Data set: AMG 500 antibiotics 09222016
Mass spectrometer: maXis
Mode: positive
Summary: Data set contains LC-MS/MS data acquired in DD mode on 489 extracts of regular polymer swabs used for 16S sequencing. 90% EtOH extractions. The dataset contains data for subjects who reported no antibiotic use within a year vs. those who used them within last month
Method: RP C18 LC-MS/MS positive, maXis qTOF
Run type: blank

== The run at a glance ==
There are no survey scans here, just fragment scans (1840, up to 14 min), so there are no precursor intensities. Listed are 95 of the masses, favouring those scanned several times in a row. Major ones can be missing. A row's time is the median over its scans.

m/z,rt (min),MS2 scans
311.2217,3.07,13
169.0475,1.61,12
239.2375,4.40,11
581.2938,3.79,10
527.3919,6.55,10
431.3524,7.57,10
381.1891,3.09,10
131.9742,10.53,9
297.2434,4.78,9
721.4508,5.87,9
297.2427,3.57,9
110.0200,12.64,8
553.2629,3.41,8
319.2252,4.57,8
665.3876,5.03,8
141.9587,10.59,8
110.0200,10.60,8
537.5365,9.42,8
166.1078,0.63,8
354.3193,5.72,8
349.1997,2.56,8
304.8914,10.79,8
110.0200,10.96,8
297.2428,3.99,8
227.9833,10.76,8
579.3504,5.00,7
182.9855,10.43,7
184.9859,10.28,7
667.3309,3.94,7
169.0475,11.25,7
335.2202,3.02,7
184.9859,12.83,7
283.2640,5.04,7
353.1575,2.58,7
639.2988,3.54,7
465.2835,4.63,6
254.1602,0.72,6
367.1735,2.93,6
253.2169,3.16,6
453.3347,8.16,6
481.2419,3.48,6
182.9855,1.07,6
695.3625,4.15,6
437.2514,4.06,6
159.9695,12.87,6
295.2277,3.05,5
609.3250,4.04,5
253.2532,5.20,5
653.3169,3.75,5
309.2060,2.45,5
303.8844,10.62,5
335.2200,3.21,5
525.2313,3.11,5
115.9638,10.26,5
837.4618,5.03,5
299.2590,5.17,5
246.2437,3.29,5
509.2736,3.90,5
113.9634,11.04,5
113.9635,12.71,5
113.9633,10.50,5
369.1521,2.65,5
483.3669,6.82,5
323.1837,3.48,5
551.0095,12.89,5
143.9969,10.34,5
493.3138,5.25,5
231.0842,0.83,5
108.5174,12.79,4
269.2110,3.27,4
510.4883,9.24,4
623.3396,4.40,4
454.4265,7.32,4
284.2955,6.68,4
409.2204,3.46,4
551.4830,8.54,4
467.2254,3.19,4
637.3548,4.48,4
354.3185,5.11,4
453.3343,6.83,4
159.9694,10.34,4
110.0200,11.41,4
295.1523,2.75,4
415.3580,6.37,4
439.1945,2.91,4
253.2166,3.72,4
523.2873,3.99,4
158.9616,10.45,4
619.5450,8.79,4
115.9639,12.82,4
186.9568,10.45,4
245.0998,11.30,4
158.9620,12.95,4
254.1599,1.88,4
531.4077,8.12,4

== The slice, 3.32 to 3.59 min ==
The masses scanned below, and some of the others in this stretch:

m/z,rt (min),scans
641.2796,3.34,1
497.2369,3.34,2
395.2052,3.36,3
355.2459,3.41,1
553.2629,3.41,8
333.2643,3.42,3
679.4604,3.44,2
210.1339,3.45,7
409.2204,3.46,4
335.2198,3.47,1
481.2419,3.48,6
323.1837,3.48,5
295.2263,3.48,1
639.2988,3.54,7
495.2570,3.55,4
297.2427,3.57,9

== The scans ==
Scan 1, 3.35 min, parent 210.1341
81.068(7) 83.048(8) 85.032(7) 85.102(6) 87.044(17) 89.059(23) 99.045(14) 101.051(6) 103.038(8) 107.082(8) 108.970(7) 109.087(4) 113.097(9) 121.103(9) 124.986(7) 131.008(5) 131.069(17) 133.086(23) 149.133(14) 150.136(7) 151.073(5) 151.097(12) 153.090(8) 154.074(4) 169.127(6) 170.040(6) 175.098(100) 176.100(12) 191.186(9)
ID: Composition C8H20NO5+; not identified further. This scan alone may not settle the call.

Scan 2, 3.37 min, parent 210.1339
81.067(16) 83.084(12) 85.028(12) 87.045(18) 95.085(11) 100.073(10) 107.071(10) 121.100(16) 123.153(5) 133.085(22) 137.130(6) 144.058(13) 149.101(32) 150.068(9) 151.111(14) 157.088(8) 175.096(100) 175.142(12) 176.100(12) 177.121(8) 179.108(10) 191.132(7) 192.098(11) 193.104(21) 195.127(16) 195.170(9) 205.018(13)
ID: Ion formula probably C8H20NO5+.

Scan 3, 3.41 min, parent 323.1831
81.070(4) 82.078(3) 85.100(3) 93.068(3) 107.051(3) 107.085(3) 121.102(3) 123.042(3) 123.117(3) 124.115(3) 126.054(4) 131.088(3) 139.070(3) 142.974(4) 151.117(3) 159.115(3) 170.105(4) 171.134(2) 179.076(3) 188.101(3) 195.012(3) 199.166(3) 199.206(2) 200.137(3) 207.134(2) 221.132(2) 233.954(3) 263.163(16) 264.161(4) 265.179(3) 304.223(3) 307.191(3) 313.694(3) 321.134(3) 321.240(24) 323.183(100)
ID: Ion formula probably C16H28NaO5+.

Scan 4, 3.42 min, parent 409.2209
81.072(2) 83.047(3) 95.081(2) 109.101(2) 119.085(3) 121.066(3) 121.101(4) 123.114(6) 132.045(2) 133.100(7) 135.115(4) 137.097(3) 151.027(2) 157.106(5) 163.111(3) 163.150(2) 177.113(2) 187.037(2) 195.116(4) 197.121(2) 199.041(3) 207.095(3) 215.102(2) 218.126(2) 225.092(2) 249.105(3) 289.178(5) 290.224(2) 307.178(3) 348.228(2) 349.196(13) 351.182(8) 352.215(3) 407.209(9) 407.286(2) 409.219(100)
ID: Low-mass fragments fit 137.097 C9H13O+, 121.101 C9H13+, 121.066 C8H9O+, 119.085 C9H11+, 109.101 C8H13+. No formula scored well. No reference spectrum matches.

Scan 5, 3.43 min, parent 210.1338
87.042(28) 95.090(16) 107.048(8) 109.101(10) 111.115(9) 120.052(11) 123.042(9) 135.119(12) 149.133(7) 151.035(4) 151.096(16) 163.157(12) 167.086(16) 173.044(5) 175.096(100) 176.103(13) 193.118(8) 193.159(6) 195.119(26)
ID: Composition C8H20NO5+; not identified further. This scan alone may not settle the call.

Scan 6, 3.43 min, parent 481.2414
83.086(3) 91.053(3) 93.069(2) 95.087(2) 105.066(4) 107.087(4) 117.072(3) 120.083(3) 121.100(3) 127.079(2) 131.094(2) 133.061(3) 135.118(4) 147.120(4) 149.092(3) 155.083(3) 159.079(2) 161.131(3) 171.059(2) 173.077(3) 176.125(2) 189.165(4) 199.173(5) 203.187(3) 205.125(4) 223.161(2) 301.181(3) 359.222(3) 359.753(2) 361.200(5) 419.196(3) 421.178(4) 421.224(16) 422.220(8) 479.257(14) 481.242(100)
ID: Low-mass fragments fit 149.092 C5H13N2O3+, 105.066 C3H9N2O2+, 91.053 C7H7+, 83.086 C6H11+. No formula scored well. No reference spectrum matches.

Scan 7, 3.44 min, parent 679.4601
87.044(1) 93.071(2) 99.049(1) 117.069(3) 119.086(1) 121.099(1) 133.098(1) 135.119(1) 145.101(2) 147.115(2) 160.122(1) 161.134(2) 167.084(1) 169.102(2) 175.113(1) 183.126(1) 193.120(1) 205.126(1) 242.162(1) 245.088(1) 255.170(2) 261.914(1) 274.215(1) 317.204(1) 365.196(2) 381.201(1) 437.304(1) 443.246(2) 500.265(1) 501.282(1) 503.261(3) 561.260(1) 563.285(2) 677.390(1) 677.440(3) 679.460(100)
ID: Ion formula probably C33H68NaO12+. This ion alone may not settle the call.

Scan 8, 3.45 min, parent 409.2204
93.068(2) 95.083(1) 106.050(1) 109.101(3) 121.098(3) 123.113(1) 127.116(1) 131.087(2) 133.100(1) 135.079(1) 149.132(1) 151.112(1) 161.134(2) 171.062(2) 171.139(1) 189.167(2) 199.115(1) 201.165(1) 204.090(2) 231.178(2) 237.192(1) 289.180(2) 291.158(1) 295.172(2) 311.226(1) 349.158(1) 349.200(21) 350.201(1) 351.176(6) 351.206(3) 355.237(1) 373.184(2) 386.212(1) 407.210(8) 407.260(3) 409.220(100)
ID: Ion formula probably C20H34NaO7+. This scan alone may not settle the call. Confidence 0.63.
Peak formulas, by exact mass:
- 109.101 C8H13+
- 135.079 C7H12NaO+
- 149.132 C11H17+
- 151.112 C10H15O+
- 171.062 C6H12NaO4+
- 171.139 C10H19O2+
- 289.180 C18H25O3+
- 351.176 C17H28NaO6+ (loss of C3H6O)
- 409.220 precursor

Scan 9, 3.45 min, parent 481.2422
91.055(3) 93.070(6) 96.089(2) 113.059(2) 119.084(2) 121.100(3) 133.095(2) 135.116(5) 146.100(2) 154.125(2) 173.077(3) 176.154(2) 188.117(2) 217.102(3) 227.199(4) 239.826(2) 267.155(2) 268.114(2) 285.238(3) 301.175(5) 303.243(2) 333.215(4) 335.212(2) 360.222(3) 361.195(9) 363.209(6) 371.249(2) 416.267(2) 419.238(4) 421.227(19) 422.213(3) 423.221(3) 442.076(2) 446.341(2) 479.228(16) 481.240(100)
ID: Low-mass fragments fit 135.116 C10H15+, 93.070 C7H9+, 91.055 C7H7+. No formula scored well. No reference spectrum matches.

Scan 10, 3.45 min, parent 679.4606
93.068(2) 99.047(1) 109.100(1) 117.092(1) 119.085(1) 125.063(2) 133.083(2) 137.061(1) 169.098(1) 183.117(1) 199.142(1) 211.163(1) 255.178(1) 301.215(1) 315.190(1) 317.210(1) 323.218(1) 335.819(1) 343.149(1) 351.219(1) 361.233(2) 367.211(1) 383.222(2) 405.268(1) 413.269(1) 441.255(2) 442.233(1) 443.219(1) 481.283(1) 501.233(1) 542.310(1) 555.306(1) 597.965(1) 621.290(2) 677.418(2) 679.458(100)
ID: Ion formula probably C33H68NaO12+. This ion alone may not settle the call.

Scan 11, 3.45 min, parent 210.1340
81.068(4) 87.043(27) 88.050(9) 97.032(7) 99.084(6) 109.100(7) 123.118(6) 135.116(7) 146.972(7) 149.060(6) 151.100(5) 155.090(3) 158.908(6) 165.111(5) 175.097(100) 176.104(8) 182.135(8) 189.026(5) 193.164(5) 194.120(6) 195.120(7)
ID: Likely formula C8H16O5 ([M+NH4]+, ion C8H20NO5+). This scan alone may not settle the call. Confidence 0.90.
Ranked candidates for C8H16O5 [M+NH4]+:
- 2-[2-[2-(2-hydroxyethoxy)ethoxy]ethoxy]acetaldehyde, O=CCOCCOCCOCCO 0.15
- 1,4,7,10-tetraoxacyclododecan-2-ol, OC1COCCOCCOCCO1 0.05
- 2-[2-(2-hydroxyethoxy)ethoxy]ethyl acetate, CC(=O)OCCOCCOCCO 0.05
- something else 0.75
Peak formulas, by exact mass:
- 165.111 C7H17O4+ (loss of CH3NO)
- 175.097 C8H15O4+ (loss of H2O + NH3)

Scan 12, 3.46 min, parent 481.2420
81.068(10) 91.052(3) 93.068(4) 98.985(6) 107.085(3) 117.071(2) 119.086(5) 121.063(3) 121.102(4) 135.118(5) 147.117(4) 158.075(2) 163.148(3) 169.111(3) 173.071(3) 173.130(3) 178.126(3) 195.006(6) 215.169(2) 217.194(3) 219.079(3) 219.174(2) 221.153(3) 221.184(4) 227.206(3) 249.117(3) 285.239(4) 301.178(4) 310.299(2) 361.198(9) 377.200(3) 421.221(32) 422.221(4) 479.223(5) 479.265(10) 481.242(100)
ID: Mass differences fit C2H4O2 to 421.221, C6H12O6 to 301.178. Low-mass fragments fit 163.148 C12H19+, 147.117 C11H15+, 119.086 C9H11+, 117.071 C9H9+. No formula scored well. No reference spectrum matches.

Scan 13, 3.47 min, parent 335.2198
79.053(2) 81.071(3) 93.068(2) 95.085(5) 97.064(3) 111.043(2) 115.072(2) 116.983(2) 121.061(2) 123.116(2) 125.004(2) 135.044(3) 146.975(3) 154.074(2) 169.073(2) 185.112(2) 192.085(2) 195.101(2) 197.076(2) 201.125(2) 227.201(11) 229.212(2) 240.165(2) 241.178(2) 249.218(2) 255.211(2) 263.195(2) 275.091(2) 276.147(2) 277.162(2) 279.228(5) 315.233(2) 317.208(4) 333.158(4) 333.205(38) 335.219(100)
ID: Ion formula probably C18H32NaO4+. This scan alone may not settle the call.

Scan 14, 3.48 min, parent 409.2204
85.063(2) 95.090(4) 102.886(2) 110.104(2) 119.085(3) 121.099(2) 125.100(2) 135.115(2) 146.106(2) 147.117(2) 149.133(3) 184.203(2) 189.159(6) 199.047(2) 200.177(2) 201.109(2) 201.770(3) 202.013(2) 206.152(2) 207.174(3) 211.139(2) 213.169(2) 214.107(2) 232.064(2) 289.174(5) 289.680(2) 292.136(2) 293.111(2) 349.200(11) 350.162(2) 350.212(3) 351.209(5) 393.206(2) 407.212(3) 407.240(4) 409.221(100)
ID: Ion formula probably C20H34NaO7+. This scan alone may not settle the call.

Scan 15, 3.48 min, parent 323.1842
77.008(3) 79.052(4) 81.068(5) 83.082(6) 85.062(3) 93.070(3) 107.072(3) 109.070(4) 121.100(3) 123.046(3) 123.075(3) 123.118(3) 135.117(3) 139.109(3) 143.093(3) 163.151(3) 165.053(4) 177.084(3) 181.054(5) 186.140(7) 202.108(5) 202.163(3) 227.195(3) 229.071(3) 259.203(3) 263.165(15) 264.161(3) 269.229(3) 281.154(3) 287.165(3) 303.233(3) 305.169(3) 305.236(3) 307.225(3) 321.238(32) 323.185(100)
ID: Low-mass fragments fit 135.117 C10H15+, 93.070 C7H9+. No formula scored well. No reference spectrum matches.

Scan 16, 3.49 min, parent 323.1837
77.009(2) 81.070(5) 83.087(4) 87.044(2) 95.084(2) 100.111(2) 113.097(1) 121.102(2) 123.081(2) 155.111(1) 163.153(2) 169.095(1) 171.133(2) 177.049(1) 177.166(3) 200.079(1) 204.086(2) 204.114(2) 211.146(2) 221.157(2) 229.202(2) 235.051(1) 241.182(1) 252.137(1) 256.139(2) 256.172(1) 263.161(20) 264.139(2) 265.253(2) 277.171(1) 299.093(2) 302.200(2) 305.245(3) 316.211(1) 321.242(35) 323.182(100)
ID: Low-mass fragments fit 121.102 C9H13+, 81.070 C6H9+. No formula scored well. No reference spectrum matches.

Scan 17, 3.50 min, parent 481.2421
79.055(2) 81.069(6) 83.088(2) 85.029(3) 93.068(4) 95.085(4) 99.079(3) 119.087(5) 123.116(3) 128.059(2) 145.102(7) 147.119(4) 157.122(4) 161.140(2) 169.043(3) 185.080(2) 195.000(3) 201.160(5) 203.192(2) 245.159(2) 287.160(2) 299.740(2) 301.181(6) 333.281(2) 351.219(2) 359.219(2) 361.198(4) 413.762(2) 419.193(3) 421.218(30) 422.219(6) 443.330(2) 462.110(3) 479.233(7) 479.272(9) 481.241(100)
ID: Low-mass fragments fit 161.140 C6H17N4O+, 145.102 C11H13+, 95.085 C7H11+, 85.029 C4H5O2+, 81.069 C6H9+, 79.055 C6H7+. No formula scored well. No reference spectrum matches.

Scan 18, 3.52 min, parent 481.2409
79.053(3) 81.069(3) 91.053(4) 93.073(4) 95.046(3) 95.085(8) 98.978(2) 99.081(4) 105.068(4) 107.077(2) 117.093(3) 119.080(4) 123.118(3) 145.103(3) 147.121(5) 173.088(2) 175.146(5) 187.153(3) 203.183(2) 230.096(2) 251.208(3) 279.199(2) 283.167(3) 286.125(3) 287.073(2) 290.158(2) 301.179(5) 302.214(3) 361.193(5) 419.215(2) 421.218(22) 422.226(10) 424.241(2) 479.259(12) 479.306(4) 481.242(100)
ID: Mass differences fit C2H4O2 to 421.218, C6H12O6 to 301.179. Low-mass fragments fit 99.081 C6H11O+, 95.085 C7H11+. No formula scored well. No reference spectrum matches.

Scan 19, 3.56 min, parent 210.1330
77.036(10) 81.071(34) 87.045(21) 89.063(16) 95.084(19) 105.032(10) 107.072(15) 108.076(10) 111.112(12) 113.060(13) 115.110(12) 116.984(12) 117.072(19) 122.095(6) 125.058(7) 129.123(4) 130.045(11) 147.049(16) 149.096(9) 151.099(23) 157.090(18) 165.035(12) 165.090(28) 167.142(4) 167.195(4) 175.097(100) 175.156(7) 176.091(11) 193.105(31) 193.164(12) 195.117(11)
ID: Ion formula probably C8H20NO5+.

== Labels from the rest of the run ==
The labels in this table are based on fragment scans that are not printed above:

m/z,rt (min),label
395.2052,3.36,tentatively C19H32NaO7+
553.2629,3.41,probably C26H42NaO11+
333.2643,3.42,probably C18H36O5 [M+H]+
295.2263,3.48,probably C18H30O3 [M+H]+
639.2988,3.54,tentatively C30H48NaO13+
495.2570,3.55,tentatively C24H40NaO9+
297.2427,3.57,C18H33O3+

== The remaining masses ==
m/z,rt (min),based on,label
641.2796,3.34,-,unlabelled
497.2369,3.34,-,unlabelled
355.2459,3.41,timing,probably [M+Na]+ of the molecule that gives 333.2643 (C18H36O5)
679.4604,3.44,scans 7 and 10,tentatively C33H68NaO12+
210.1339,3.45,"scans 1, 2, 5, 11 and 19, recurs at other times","probably C8H16O5 [M+NH4]+ (perhaps background, or a peak's tail)"
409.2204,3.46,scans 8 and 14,tentatively C20H34NaO7+
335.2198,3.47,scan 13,tentatively C18H32NaO4+
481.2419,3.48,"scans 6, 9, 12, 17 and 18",unlabelled
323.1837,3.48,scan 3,tentatively C16H28NaO5+

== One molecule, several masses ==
- At 3.42 min, 2 masses probably come from one molecule, C18H36O5: 333.2643 [M+H]+ and 355.2459 [M+Na]+.